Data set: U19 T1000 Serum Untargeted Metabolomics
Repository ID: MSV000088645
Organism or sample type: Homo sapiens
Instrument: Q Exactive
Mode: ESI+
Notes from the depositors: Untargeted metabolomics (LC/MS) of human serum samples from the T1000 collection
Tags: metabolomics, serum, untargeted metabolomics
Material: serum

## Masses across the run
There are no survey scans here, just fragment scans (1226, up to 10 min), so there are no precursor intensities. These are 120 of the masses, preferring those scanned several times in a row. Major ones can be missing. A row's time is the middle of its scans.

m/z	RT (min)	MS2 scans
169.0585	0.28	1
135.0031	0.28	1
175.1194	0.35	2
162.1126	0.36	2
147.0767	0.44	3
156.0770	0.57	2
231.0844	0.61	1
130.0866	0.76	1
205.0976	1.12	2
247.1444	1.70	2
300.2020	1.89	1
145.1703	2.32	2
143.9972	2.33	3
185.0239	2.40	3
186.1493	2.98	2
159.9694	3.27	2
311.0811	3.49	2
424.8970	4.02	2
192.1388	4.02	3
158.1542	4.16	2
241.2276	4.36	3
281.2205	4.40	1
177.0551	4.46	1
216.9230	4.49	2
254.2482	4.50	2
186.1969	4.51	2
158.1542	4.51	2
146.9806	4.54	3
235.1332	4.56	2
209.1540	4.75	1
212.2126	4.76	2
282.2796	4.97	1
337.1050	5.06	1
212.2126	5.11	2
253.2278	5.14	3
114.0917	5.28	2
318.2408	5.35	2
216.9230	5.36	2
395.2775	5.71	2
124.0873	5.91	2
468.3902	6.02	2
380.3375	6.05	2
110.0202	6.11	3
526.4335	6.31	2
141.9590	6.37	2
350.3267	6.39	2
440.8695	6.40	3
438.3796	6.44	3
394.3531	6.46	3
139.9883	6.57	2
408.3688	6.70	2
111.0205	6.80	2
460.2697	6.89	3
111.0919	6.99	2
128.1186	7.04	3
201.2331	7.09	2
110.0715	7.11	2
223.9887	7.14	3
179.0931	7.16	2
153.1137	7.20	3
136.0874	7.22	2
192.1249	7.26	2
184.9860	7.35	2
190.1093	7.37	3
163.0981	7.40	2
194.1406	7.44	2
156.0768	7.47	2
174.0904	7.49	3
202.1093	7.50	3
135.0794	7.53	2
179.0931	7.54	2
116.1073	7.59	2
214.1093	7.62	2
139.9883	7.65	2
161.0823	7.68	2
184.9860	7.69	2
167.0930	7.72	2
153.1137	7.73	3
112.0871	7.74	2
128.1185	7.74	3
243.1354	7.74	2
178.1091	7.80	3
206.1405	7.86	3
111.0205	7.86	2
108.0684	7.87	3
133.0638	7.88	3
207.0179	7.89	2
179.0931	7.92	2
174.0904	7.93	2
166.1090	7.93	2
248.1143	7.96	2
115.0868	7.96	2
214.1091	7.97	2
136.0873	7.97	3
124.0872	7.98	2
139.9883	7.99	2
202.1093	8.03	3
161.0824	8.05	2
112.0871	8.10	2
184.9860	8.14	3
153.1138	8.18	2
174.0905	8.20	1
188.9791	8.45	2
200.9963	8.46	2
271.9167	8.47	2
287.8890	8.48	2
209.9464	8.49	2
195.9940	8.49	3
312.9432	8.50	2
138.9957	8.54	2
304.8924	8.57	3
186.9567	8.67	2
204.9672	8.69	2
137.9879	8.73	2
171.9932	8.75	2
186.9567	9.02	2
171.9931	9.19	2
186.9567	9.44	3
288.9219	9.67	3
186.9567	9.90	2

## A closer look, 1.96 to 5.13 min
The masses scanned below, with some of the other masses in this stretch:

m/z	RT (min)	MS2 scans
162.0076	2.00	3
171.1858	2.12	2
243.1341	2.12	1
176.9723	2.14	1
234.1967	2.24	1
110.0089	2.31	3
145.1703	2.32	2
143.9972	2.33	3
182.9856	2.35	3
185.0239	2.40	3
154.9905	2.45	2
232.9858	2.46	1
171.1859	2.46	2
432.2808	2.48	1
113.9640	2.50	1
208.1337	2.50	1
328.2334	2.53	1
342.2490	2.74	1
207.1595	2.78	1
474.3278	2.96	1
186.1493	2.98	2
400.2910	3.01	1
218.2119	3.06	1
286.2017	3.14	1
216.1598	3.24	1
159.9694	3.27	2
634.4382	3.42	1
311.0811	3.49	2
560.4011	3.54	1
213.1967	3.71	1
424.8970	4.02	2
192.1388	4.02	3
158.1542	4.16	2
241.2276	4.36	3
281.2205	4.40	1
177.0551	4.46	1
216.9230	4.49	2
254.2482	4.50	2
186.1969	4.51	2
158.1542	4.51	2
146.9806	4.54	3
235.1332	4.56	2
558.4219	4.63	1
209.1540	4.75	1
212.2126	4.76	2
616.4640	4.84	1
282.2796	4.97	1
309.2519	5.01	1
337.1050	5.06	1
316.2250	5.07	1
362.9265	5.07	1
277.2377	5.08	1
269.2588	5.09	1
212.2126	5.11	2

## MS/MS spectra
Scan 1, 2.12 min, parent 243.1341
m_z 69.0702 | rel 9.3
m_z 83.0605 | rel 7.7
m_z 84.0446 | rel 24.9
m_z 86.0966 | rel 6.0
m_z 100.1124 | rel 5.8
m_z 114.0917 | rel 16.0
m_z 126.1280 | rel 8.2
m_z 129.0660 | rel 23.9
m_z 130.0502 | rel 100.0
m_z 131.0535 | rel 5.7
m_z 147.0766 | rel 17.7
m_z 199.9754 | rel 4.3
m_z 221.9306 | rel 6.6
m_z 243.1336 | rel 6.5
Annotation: C11H19N2O4+; most likely C11H18N2O4 as [M+H]+. No structure assigned. Likely class: Carboxylic acids and derivatives.
Peak formulas, by exact mass:
243.1336 precursor
147.0766 C5H11N2O3+ (C6H8O lost)
130.0502 C5H8NO3+
129.0660 C5H9N2O2+
126.1280 C8H16N+
114.0917 C6H12NO+
100.1124 C6H14N+
86.0966 C5H12N+
84.0446 C4H6NO+
83.0605 C4H7N2+
69.0702 C5H9+

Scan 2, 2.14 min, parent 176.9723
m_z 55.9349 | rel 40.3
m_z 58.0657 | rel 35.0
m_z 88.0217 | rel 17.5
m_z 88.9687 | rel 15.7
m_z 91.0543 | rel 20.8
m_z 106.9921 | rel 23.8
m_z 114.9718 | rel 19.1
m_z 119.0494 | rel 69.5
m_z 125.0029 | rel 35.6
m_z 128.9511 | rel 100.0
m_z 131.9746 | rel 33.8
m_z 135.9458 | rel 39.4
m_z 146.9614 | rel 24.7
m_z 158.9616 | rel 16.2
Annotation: Likely inorganic or metal-containing ion.

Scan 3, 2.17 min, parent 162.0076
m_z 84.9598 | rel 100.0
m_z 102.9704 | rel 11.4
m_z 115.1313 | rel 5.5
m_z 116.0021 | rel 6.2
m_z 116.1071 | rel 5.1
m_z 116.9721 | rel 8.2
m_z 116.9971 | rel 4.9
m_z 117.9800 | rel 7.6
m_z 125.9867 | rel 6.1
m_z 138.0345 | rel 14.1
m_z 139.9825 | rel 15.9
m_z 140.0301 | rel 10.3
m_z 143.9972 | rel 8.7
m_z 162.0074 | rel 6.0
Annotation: Likely inorganic or metal-containing ion.

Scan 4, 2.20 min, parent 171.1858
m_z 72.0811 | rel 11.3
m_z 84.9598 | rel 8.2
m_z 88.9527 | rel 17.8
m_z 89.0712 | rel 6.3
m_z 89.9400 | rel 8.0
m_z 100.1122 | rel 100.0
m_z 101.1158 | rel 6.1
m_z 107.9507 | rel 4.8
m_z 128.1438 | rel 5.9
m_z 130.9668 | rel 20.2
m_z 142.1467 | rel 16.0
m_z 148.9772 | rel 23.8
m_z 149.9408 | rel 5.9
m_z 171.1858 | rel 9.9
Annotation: C10H23N2+; most likely C10H22N2 as [M+H]+. No structure assigned.
Peak formulas, by exact mass:
171.1858 precursor
128.1438 C8H18N+ (C2H5N lost)
100.1122 C6H14N+ (C4H9N lost)
72.0811 C4H10N+ (C6H13N lost)

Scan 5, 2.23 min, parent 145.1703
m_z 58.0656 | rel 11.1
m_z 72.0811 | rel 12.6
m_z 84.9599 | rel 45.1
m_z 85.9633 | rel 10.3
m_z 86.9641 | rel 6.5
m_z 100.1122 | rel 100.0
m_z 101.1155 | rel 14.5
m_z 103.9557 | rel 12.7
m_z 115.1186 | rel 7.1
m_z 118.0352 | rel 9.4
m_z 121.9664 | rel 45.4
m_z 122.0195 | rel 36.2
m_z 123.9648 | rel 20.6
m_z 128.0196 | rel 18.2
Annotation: C8H21N2+; most likely C8H20N2 as [M+H]+. No structure assigned. Some main peaks are unassigned, so the spectrum may be mixed.

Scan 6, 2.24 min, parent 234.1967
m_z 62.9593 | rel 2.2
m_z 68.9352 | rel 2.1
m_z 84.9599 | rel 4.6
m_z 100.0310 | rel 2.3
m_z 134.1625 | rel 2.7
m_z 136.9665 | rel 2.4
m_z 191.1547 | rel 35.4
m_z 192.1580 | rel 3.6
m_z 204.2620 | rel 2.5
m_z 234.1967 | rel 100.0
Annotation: C14H24N3+; most likely C14H23N3 as [M+H]+. No structure assigned.
Peak formulas, by exact mass:
234.1967 precursor
191.1547 C12H19N2+ (C2H5N lost)

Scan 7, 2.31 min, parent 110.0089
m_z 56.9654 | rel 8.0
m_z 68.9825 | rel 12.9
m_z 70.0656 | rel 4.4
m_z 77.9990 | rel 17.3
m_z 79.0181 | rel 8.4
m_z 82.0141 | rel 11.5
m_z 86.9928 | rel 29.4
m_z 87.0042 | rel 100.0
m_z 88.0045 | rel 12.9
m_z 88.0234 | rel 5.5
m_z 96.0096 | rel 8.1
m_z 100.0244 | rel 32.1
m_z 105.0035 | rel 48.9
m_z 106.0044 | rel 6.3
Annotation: Probably not a sample metabolite as such: magnesium adduct ion, MgC3H4NO2+.

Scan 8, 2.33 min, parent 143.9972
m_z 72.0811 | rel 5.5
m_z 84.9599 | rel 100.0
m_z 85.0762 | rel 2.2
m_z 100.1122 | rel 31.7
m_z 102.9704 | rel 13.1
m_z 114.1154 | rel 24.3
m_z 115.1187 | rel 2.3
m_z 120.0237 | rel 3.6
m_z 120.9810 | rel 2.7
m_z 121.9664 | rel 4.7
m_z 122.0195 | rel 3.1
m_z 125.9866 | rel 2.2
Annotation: Formula: undetermined. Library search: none.

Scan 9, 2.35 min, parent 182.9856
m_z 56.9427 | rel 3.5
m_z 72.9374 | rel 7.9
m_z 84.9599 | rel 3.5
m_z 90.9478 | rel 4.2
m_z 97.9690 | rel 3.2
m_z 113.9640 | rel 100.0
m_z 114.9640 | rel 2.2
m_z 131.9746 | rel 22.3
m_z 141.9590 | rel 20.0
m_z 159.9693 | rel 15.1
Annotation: Likely inorganic or metal-containing ion.

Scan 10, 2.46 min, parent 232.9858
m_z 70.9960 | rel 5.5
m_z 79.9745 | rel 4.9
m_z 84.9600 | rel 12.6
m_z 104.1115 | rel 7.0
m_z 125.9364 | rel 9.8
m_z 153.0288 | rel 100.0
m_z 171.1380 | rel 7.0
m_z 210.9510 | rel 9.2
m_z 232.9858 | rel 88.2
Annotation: Losses from the precursor: SO3 to 153.0288. Formula: undetermined. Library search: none.

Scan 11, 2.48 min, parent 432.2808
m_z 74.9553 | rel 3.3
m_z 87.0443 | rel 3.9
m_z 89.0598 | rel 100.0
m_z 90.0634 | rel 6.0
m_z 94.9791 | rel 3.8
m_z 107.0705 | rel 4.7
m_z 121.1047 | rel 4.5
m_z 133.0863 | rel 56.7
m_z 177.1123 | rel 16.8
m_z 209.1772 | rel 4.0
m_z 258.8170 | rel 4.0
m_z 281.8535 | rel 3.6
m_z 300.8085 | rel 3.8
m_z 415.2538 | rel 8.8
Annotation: Likely Nonaethylene glycol, OCCOCCOCCOCCOCCOCCOCCOCCOCCO (C18H38O10, [M+NH4]+). Likely class: Organooxygen compounds.
Peak formulas, by exact mass:
415.2538 C18H39O10+ (NH3 lost)
177.1123 C8H17O4+
133.0863 C6H13O3+
107.0705 C4H11O3+
89.0598 C4H9O2+
Ranked candidates for C18H38O10 [M+NH4]+:
Nonaethylene glycol, OCCOCCOCCOCCOCCOCCOCCOCCOCCO (0.86)
something else (0.14)

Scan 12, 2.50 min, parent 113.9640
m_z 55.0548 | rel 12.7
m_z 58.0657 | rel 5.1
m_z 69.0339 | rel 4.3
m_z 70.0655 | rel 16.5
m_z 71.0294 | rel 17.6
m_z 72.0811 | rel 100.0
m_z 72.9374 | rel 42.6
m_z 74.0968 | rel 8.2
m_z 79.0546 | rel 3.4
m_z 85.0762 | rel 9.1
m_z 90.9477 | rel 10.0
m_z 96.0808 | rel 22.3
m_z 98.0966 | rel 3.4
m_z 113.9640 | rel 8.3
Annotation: Formula: undetermined. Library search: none.

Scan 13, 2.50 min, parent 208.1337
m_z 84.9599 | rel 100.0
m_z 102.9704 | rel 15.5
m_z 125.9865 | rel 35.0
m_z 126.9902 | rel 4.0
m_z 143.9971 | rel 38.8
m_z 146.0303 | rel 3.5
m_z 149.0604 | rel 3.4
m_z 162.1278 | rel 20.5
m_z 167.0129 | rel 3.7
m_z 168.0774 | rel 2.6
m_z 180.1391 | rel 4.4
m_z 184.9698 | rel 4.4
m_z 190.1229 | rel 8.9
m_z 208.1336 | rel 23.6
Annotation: Best ion formula, uncertain: C12H18NO2+. The call may need more than this one scan. Some main peaks are unassigned, so the spectrum may be mixed.

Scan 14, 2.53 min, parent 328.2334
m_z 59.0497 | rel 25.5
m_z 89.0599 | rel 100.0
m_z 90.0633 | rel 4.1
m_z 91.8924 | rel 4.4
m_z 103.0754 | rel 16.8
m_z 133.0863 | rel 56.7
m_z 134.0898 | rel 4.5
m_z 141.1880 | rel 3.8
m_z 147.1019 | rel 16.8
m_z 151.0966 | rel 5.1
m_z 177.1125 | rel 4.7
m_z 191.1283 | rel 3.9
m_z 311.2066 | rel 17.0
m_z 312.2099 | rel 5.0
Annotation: Tentatively COCCOCCOCCOCCOCCOCCOC (C14H30O7, [M+NH4]+). Likely class: Organooxygen compounds.
Peak formulas, by exact mass:
311.2066 C14H31O7+ (NH3 lost)
177.1125 C8H17O4+
151.0966 C6H15O4+
147.1019 C7H15O3+
133.0863 C6H13O3+
103.0754 C5H11O2+
89.0599 C4H9O2+
59.0497 C3H7O+
Ranked candidates for C14H30O7 [M+NH4]+:
COCCOCCOCCOCCOCCOCCOC (0.60)
something else (0.40)

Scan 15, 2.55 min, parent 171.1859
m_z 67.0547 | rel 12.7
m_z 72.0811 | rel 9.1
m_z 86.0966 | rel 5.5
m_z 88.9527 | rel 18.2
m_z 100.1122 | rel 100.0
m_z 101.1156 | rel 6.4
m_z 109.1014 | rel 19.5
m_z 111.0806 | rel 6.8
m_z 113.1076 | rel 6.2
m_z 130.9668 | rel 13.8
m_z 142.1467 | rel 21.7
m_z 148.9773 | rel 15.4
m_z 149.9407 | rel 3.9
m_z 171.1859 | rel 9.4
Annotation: C10H23N2+; most likely C10H22N2 as [M+H]+. No structure assigned.
Peak formulas, by exact mass:
171.1859 precursor
113.1076 C6H13N2+ (C4H10 lost)
100.1122 C6H14N+ (C4H9N lost)
86.0966 C5H12N+ (C5H11N lost)
72.0811 C4H10N+ (C6H13N lost)
67.0547 C5H7+

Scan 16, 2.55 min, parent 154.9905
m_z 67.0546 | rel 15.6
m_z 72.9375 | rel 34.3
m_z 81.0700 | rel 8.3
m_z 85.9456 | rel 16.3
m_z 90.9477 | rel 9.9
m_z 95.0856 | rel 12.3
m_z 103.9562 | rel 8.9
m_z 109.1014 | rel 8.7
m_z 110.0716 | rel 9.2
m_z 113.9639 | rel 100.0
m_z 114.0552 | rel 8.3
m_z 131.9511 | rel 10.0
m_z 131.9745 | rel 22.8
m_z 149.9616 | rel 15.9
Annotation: Probably not a sample metabolite as such: iron adduct ion, FeC4H7N2O+.

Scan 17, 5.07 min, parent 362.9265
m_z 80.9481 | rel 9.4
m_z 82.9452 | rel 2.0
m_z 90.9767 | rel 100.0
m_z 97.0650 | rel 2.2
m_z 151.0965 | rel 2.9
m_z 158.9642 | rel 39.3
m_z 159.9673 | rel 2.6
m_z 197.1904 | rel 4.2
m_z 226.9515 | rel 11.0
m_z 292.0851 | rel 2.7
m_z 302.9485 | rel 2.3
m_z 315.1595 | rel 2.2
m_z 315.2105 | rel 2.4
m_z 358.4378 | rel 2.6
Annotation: Likely salt cluster ion.

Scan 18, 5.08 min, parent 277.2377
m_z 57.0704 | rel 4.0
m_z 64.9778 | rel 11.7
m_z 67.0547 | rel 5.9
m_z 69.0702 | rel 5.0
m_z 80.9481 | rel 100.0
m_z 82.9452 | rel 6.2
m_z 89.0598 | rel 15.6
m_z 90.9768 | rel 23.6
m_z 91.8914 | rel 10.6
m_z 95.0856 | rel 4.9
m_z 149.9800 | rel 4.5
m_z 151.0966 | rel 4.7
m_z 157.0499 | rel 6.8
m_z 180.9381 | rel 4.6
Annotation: Best ion formula, uncertain: C15H33O4+. Some main peaks are unassigned, so the spectrum may be mixed.

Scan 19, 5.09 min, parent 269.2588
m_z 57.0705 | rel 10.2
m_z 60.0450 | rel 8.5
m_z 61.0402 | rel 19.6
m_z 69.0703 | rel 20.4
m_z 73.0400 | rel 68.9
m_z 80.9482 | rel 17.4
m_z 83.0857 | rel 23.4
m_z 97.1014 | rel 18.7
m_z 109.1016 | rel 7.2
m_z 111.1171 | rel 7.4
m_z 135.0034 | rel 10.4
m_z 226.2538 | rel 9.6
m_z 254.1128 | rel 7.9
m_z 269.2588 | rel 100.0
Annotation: C16H33N2O+; most likely C16H32N2O as [M+H]+. No structure assigned.
Peak formulas, by exact mass:
269.2588 precursor
226.2538 C15H32N+ (HNCO lost)
111.1171 C8H15+
109.1016 C8H13+
97.1014 C7H13+
83.0857 C6H11+
73.0400 C2H5N2O+
69.0703 C5H9+
60.0450 C2H6NO+
57.0705 C4H9+

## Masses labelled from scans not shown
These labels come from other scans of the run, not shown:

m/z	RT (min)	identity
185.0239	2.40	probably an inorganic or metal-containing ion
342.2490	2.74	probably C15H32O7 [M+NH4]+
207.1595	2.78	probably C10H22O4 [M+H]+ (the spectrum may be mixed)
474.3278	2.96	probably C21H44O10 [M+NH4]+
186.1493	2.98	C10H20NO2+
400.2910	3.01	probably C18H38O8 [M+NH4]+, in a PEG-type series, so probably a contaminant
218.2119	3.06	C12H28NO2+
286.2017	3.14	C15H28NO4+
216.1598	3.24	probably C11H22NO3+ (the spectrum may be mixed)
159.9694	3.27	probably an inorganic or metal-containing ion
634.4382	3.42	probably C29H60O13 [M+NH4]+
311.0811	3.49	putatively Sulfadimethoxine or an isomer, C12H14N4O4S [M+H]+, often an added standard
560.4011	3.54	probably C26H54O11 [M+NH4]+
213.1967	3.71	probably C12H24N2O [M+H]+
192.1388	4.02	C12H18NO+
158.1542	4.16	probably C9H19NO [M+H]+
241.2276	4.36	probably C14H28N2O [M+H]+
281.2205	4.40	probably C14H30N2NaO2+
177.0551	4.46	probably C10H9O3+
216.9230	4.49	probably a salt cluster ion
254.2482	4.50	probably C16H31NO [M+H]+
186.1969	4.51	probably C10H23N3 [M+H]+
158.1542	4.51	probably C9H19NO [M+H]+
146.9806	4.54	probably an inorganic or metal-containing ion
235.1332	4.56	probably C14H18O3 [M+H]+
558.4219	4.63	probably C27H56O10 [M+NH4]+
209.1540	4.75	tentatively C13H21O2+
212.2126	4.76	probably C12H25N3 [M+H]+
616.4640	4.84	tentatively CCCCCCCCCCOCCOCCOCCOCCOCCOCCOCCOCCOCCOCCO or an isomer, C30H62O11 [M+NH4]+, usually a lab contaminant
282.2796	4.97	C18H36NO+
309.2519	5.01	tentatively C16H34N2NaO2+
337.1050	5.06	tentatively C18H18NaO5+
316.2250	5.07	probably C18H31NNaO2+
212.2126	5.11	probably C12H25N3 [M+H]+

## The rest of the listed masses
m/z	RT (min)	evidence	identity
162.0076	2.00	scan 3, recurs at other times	probably an inorganic or metal-containing ion (perhaps background, or a peak's tail)
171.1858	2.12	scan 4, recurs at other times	probably C10H22N2 [M+H]+ (perhaps background, or a peak's tail)
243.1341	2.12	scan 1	probably C11H18N2O4 [M+H]+
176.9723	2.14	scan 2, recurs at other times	probably an inorganic or metal-containing ion (perhaps background, or a peak's tail)
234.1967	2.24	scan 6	probably C14H23N3 [M+H]+
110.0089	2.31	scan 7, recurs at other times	probably a magnesium adduct ion (perhaps background, or a peak's tail)
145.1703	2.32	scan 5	probably C8H20N2 [M+H]+ (the spectrum may be mixed)
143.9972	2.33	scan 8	unknown
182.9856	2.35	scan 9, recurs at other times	probably an inorganic or metal-containing ion (perhaps background, or a peak's tail)
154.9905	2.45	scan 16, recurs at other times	probably an iron adduct ion (perhaps background, or a peak's tail)
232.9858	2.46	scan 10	unknown
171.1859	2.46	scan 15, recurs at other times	probably C10H22N2 [M+H]+ (perhaps background, or a peak's tail)
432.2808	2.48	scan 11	likely Nonaethylene glycol, C18H38O10 [M+NH4]+, usually a lab contaminant
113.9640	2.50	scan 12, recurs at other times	unknown (perhaps background, or a peak's tail)
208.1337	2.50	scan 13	tentatively C12H18NO2+ (the spectrum may be mixed)
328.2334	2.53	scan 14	tentatively COCCOCCOCCOCCOCCOCCOC, C14H30O7 [M+NH4]+, usually a lab contaminant
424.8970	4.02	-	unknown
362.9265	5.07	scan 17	probably a salt cluster ion
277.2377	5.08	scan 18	tentatively C15H33O4+ (the spectrum may be mixed)
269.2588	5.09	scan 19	probably C16H32N2O [M+H]+